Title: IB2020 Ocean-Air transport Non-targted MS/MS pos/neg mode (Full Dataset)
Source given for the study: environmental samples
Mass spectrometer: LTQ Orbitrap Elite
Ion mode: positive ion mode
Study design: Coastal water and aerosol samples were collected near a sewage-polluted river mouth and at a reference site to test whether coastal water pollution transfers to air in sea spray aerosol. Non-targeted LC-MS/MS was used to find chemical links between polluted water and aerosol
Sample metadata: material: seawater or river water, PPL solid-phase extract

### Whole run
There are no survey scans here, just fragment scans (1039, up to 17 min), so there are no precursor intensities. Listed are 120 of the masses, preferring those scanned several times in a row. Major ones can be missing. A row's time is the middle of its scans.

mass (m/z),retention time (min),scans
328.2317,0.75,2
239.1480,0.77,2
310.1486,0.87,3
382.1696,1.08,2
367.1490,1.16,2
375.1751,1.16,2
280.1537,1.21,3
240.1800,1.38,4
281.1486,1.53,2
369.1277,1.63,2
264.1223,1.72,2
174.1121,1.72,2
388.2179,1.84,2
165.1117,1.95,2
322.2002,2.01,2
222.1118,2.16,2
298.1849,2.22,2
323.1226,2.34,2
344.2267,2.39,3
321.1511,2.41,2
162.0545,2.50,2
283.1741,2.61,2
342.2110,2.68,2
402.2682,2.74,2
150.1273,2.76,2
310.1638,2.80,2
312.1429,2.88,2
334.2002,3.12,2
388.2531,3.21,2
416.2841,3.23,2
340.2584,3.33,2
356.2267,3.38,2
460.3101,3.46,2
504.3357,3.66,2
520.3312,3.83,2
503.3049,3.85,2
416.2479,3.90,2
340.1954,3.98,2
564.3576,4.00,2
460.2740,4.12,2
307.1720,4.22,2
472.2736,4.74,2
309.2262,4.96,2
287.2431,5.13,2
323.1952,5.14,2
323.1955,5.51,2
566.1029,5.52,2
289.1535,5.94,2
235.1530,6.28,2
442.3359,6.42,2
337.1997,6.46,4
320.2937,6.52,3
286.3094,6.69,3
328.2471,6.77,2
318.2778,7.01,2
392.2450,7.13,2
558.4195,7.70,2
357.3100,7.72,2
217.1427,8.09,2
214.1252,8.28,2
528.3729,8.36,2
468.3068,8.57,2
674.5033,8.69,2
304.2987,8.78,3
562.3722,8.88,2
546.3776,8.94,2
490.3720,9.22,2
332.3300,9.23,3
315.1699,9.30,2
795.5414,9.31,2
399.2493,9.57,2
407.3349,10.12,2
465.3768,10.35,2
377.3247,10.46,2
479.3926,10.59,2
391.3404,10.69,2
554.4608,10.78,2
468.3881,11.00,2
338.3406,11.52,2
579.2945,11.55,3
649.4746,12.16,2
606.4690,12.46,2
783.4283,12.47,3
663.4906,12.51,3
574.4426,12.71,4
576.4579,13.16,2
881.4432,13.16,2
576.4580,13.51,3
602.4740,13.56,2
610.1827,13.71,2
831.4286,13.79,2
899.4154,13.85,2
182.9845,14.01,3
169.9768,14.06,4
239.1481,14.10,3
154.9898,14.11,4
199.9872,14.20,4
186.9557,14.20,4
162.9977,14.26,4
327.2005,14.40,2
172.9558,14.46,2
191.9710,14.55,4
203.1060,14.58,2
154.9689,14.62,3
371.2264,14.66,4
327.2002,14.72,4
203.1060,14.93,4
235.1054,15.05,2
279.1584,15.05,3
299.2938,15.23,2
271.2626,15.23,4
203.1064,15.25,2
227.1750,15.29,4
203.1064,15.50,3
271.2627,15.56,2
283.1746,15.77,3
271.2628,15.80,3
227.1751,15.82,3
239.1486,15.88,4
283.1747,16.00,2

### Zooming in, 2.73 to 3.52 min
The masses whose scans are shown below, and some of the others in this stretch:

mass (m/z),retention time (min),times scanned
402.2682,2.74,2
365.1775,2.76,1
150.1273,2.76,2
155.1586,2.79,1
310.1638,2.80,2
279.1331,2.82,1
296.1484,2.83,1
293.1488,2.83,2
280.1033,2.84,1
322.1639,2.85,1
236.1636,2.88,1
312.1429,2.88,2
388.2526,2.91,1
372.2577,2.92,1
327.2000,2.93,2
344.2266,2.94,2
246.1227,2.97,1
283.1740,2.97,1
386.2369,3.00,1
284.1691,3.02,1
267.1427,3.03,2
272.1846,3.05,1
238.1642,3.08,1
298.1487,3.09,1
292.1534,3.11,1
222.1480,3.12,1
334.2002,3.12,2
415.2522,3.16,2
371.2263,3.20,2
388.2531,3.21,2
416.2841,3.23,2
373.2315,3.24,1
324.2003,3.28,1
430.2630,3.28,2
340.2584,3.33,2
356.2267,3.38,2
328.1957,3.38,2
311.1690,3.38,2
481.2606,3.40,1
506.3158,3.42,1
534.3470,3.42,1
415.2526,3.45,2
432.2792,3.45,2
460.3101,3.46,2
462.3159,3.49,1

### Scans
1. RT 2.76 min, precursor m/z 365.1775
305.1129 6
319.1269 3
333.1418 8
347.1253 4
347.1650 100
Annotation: Neutral losses: H2O to 347.1650. Ranked ion formulas (unconfirmed): C20H29O4S+, score 0.26. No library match.

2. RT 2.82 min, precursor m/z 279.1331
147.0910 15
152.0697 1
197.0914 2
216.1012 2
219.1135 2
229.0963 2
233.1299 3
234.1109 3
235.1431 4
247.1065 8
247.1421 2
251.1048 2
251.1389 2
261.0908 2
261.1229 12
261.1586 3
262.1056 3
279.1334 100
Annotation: C14H19N2O4+; most likely C14H18N2O4 as [M+H]+. No structure assigned.
Peaks:
  147.0910 = C9H11N2+
  152.0697 = C8H10NO2+
  197.0914 = C9H13N2O3+ (C5H6O lost)
  216.1012 = C13H14NO2+ (CH5NO2 lost)
  229.0963 = C13H13N2O2+
  234.1109 = C13H16NO3+ (CH3NO lost)
  235.1431 = C13H19N2O2+ (CO2 lost)
  247.1065 = C13H15N2O3+ (CH4O lost)
  262.1056 = C14H16NO4+ (NH3 lost)
  279.1334 = C14H19N2O4+ precursor

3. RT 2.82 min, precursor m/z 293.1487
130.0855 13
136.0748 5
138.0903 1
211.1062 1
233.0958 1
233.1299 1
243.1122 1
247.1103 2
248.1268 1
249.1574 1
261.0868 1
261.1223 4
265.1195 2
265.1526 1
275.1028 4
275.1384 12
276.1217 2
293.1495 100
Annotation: Neutral losses: NH3 to 276.1217, H2O to 275.1384, CH4O to 261.1223. Low-mass fragments fit 138.0903 C8H12NO+, 136.0748 C8H10NO+, 130.0855 C6H12NO2+. Often a marker: 136.0748 (tyrosine immonium); isomers are possible. No formula scored well. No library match.

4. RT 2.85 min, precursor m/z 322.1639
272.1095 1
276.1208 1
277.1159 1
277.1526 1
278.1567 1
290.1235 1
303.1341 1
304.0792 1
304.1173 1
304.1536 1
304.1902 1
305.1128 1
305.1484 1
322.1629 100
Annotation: Ion formula probably C17H24NO5+. Another ion of the same compound would help confirm this.

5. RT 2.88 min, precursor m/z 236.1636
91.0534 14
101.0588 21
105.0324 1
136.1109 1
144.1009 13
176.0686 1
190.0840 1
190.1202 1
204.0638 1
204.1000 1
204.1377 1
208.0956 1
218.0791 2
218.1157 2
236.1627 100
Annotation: Ion formula C14H22NO2+; adduct and structure open.
Ranked candidates:
  benzyl-(4-methoxy-4-oxobutyl)-dimethylazanium, COC(=O)CCC[N+](C)(C)Cc1ccccc1 as [M]+ 0.24
  5-(1-phenylpropan-2-ylamino)pentanoic acid, CC(Cc1ccccc1)NCCCCC(=O)O as [M+H]+ 0.05
  other 0.71
Peaks:
  91.0534 = C7H7+
  101.0588 = C5H9O2+
  144.1009 = C7H14NO2+ (C7H8 lost)
  236.1627 = C14H22NO2+ precursor

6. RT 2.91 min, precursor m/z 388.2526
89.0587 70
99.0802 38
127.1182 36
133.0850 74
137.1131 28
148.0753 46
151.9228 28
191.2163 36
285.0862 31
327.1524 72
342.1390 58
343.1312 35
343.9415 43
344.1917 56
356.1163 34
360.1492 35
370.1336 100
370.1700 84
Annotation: Ion formula probably C16H38NO9+.

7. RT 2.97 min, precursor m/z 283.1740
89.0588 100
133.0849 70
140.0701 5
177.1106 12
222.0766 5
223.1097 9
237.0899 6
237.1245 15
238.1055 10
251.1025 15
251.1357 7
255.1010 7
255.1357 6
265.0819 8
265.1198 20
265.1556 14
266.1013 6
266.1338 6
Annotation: Low-mass fragments fit 140.0701 C7H10NO2+, 133.0849 C6H13O3+, 89.0588 C4H9O2+. Often a marker: 133.0849 (polyethylene glycol unit), 89.0588 (polyethylene glycol unit); isomers are possible. Ranked ion formulas (unconfirmed): C12H27O7+, score 0.31. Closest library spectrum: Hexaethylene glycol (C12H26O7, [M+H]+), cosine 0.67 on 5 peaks; too weak to name it.

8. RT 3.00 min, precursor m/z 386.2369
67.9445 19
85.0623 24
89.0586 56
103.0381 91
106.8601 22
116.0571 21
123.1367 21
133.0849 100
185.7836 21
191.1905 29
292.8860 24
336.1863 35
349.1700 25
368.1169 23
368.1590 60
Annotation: Ion formula C16H36NO9+; adduct and structure open. A better scan would help confirm this.

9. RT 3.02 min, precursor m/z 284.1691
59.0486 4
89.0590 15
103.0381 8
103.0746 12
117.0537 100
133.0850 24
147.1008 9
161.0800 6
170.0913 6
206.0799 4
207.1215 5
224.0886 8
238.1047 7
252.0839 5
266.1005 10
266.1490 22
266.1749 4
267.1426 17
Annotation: Neutral losses: NH3 to 267.1426. Ranked ion formulas (unconfirmed): C11H26NO7+, score 0.80. If right, neutral C11H22O7, [M+NH4]+. Under C11H26NO7+: assigned ions: 267.1426 C11H23O7+, 207.1215 C9H19O5+, 147.1008 C7H15O3+, 133.0850 C6H13O3+, 117.0537 C5H9O3+, 103.0746 C5H11O2+, 103.0381 C4H7O3+, 89.0590 C4H9O2+, 59.0486 C3H7O+. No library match.

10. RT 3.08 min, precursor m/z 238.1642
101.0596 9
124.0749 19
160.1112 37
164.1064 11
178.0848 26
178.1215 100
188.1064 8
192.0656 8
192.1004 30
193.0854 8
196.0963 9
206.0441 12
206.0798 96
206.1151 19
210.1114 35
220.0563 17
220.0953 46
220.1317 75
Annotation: No formula scored well. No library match.

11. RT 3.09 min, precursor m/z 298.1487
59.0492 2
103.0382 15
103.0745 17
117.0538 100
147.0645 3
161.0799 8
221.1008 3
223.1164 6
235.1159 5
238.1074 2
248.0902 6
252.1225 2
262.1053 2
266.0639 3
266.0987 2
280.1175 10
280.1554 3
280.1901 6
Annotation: [M+NH4]+ of C11H20O8; best candidate, uncertain: COC(=O)COCCOCCOCCOCC(=O)O. Likely class: Carboxylic acids and derivatives.
Ranked candidates for C11H20O8 [M+NH4]+:
  COC(=O)COCCOCCOCCOCC(=O)O 0.56
  other 0.44
Peaks:
  103.0382 = C4H7O3+
  103.0745 = C5H11O2+
  117.0538 = C5H9O3+
  161.0799 = C7H13O4+
  223.1164 = C9H19O6+ (C2H5NO2 lost)
  235.1159 = C10H19O6+ (CH5NO2 lost)

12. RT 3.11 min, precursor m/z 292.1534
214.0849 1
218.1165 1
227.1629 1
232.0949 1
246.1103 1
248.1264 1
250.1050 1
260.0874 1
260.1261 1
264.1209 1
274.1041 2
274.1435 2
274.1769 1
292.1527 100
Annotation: Ion formula probably C16H22NO4+. The call may need more than this one scan.
Peaks:
  214.0849 = C13H12NO2+
  218.1165 = C13H16NO2+ (C3H6O2 lost)
  232.0949 = C13H14NO3+ (C3H8O lost)
  246.1103 = C14H16NO3+ (C2H6O lost)
  248.1264 = C14H18NO3+ (C2H4O lost)
  250.1050 = C13H16NO4+ (C3H6 lost)
  260.1261 = C15H18NO3+ (CH4O lost)
  264.1209 = C14H18NO4+ (C2H4 lost)
  292.1527 = C16H22NO4+ precursor

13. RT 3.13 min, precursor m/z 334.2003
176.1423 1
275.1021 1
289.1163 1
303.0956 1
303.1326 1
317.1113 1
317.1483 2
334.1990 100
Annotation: Ion formula C19H28NO4+; adduct and structure open. A better scan would help confirm this.

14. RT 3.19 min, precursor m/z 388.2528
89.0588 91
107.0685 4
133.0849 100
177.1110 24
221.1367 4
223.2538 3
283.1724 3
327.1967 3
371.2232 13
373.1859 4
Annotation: [M+NH4]+ of C16H34O9: Octaethylene glycol, OCCOCCOCCOCCOCCOCCOCCOCCO. Likely class: Organooxygen compounds.
Ranked candidates for C16H34O9 [M+NH4]+:
  Octaethylene glycol, OCCOCCOCCOCCOCCOCCOCCOCCO 0.90
  other 0.10
Peaks:
  89.0588 = C4H9O2+
  133.0849 = C6H13O3+
  177.1110 = C8H17O4+

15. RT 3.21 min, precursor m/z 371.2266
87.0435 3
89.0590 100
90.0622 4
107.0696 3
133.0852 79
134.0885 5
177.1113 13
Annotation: Appears at about the same time as scan 14, and the two masses fit one molecule, C16H34O9, as [M+NH4]+ there and [M+H]+ here. [M+H]+ of C16H34O9; best candidate, uncertain: Octaethylene glycol, OCCOCCOCCOCCOCCOCCOCCOCCO. Likely class: Organooxygen compounds.
Ranked candidates for C16H34O9 [M+H]+:
  Octaethylene glycol, OCCOCCOCCOCCOCCOCCOCCOCCO 0.57
  other 0.43
Peaks:
  89.0590 = C4H9O2+
  133.0852 = C6H13O3+
  177.1113 = C8H17O4+

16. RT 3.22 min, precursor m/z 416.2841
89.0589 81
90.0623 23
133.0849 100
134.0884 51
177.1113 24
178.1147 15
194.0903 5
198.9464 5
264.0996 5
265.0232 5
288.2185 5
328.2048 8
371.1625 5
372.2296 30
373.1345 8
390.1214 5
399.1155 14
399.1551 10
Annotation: C18H42NO9+; most likely C18H38O9 as [M+NH4]+. No structure assigned.
Ranked candidates for C18H38O9 [M+NH4]+:
  3,6,9,12,15,18,21,24-octaoxahexacosan-1-ol, CCOCCOCCOCCOCCOCCOCCOCCOCCO 0.48
  OCCOCCOCCOCCCCOCCOCCOCCOCCO 0.06
  other 0.46
Peaks:
  89.0589 = C4H9O2+
  133.0849 = C6H13O3+
  177.1113 = C8H17O4+

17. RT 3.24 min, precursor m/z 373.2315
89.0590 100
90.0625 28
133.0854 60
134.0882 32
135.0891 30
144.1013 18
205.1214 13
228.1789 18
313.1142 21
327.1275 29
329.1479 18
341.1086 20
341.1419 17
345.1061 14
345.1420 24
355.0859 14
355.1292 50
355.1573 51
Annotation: Ion formula probably C18H33N2O6+. A better scan would help confirm this.

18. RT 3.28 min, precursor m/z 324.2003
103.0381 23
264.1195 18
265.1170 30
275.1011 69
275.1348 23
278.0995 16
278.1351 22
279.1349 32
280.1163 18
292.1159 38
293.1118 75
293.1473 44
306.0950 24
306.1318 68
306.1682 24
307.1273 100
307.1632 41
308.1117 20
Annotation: Ion formula probably C14H30NO7+. Another ion of the same compound would help confirm this.

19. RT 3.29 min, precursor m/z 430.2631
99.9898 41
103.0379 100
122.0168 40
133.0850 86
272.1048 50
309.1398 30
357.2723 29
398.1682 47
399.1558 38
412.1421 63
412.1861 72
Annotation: Ion formula C18H40NO10+; adduct and structure open. A better scan would help confirm this.

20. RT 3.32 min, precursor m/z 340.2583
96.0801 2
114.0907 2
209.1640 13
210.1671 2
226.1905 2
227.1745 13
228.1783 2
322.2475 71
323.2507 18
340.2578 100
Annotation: [M+H]+ of C18H33N3O3, probably O=C1CCCCCNC(=O)CCCCCNC(=O)CCCCCN1. Likely class: Lactams.
Ranked candidates for C18H33N3O3 [M+H]+:
  O=C1CCCCCNC(=O)CCCCCNC(=O)CCCCCN1 0.75
  other 0.25
Peaks:
  209.1640 = C12H21N2O+
  227.1745 = C12H23N2O2+
  322.2475 = C18H32N3O2+ (H2O lost)
  340.2578 = C18H34N3O3+ precursor

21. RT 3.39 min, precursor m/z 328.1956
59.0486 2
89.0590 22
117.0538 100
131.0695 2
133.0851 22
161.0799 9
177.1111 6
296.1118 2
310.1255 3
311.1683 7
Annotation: [M+NH4]+ of C13H26O8, probably COC(=O)COCCOCCOCCOCCOCCO. Likely class: Carboxylic acids and derivatives.
Ranked candidates for C13H26O8 [M+NH4]+:
  COC(=O)COCCOCCOCCOCCOCCO 0.73
  other 0.27
Peaks:
  89.0590 = C4H9O2+
  117.0538 = C5H9O3+
  133.0851 = C6H13O3+
  161.0799 = C7H13O4+
  177.1111 = C8H17O4+
  311.1683 = C13H27O8+ (NH3 lost)

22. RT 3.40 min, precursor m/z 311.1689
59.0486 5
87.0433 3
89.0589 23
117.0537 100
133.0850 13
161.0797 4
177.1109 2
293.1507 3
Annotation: Comes out with scan 21, and the two masses fit one molecule, C13H26O8, as [M+NH4]+ there and [M+H]+ here. [M+H]+ of C13H26O8; best candidate, uncertain: COC(=O)COCCOCCOCCOCCOCCO. Likely class: Carboxylic acids and derivatives.
Ranked candidates for C13H26O8 [M+H]+:
  COC(=O)COCCOCCOCCOCCOCCO 0.63
  other 0.37
Peaks:
  59.0486 = C3H7O+
  89.0589 = C4H9O2+
  117.0537 = C5H9O3+
  133.0850 = C6H13O3+
  161.0797 = C7H13O4+

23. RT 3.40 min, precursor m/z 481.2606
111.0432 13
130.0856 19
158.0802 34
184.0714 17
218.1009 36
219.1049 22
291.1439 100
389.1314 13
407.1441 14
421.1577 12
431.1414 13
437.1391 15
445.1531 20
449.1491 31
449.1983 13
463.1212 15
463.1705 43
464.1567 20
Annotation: Ion formula probably C20H42NaO11+. Another ion of the same compound would help confirm this.

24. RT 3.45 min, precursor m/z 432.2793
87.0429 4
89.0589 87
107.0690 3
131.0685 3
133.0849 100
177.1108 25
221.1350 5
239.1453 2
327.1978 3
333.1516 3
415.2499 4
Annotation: [M+NH4]+ of C18H38O10, probably Nonaethylene glycol, OCCOCCOCCOCCOCCOCCOCCOCCOCCO. Likely class: Organooxygen compounds.
Ranked candidates for C18H38O10 [M+NH4]+:
  Nonaethylene glycol, OCCOCCOCCOCCOCCOCCOCCOCCOCCO 0.87
  other 0.13
Peaks:
  87.0429 = C4H7O2+
  89.0589 = C4H9O2+
  133.0849 = C6H13O3+
  177.1108 = C8H17O4+
  415.2499 = C18H39O10+ (NH3 lost)

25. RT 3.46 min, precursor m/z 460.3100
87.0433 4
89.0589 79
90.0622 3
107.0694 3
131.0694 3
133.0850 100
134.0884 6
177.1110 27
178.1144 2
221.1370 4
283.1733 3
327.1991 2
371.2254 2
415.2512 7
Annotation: [M+NH4]+ of C20H42O10; best candidate, uncertain: PEG-10EO, CCOCCOCCOCCOCCOCCOCCOCCOCCOCCO. Likely class: Organooxygen compounds.
Ranked candidates for C20H42O10 [M+NH4]+:
  PEG-10EO, CCOCCOCCOCCOCCOCCOCCOCCOCCOCCO 0.55
  other 0.45
Peaks:
  87.0433 = C4H7O2+
  89.0589 = C4H9O2+
  133.0850 = C6H13O3+
  177.1110 = C8H17O4+
  415.2512 = C18H39O10+ (C2H7N lost)

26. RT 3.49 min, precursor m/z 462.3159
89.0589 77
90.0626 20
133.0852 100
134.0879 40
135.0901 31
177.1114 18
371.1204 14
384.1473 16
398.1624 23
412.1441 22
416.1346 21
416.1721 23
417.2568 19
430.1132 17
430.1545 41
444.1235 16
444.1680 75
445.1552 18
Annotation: Neutral losses: C2H7N to 417.2568. Low-mass fragments fit 133.0852 C6H13O3+, 89.0589 C4H9O2+. Often a marker: 133.0852 (polyethylene glycol unit), 89.0589 (polyethylene glycol unit); isomers are possible. No formula scored well. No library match.

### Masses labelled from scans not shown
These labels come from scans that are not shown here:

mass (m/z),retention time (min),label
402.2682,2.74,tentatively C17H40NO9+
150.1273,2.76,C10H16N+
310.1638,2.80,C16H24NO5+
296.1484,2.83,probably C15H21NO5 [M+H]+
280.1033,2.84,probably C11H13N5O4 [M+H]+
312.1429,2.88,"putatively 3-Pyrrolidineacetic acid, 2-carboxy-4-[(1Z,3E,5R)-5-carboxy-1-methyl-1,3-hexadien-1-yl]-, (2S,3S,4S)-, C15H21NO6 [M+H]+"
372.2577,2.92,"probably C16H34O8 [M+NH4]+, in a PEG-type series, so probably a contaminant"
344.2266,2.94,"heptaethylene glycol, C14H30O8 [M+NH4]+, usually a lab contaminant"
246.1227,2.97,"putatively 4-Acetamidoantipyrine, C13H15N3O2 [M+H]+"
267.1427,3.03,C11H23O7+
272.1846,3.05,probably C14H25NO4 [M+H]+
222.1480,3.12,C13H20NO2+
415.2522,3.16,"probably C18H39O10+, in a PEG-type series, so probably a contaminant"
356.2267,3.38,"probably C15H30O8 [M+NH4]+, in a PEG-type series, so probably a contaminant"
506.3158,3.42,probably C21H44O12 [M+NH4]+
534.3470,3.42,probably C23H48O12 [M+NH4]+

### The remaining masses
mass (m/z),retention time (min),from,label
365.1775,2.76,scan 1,no label
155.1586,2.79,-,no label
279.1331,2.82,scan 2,probably C14H18N2O4 [M+H]+
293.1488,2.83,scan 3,no label
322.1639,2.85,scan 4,tentatively C17H24NO5+
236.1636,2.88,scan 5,C14H22NO2+
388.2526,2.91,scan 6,tentatively C16H38NO9+
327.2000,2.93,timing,"probably [M+H]+ of the molecule that gives 344.2266 (heptaethylene glycol), usually a lab contaminant"
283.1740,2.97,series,"probably a PEG-type polymer or detergent, in a series 44.026 Da apart in neutral mass"
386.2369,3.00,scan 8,"probably C16H36NO9+, in a PEG-type series, so probably a contaminant"
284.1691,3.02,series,"probably a PEG-type polymer or detergent, in a series 44.026 Da apart in neutral mass"
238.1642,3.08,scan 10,no label
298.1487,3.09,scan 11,"tentatively COC(=O)COCCOCCOCCOCC(=O)O, C11H20O8 [M+NH4]+, usually a lab contaminant"
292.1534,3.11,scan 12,tentatively C16H22NO4+
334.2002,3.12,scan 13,probably C19H28NO4+
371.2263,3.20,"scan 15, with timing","probably [M+H]+ of the molecule that gives 388.2531 (Octaethylene glycol), usually a lab contaminant"
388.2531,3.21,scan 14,"Octaethylene glycol, C16H34O9 [M+NH4]+, usually a lab contaminant"
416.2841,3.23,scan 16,"probably C18H38O9 [M+NH4]+, in a PEG-type series, so probably a contaminant"
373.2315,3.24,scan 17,tentatively C18H33N2O6+
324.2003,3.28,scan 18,tentatively C14H30NO7+
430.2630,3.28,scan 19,"probably C18H40NO10+, in a PEG-type series, so probably a contaminant"
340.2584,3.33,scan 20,"likely O=C1CCCCCNC(=O)CCCCCNC(=O)CCCCCN1, C18H33N3O3 [M+H]+, usually a lab contaminant"
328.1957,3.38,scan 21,"likely COC(=O)COCCOCCOCCOCCOCCO, C13H26O8 [M+NH4]+, usually a lab contaminant"
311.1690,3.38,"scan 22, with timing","probably [M+H]+ of the molecule that gives 328.1957 (likely COC(=O)COCCOCCOCCOCCOCCO), usually a lab contaminant"
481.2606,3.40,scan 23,tentatively C20H42NaO11+
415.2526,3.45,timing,"probably [M+H]+ of the molecule that gives 432.2792 (likely Nonaethylene glycol), usually a lab contaminant"
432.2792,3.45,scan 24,"likely Nonaethylene glycol, C18H38O10 [M+NH4]+, usually a lab contaminant"
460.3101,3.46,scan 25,"tentatively PEG-10EO, C20H42O10 [M+NH4]+, usually a lab contaminant"
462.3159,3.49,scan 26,no label

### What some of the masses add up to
- At 2.94 min, 2 masses probably come from one molecule, heptaethylene glycol (C14H30O8), usually a lab contaminant: 344.2266 [M+NH4]+ and 327.2000 [M+H]+.
- At 3.21 min, 2 masses probably come from one molecule, Octaethylene glycol (C16H34O9), usually a lab contaminant: 388.2531 [M+NH4]+ and 371.2263 [M+H]+.
- At 3.38 min, 2 masses probably come from one molecule, likely COC(=O)COCCOCCOCCOCCOCCO (C13H26O8), usually a lab contaminant: 328.1957 [M+NH4]+ and 311.1690 [M+H]+.
- At 3.45 min, 2 masses probably come from one molecule, likely Nonaethylene glycol (C18H38O10), usually a lab contaminant: 432.2792 [M+NH4]+ and 415.2526 [M+H]+.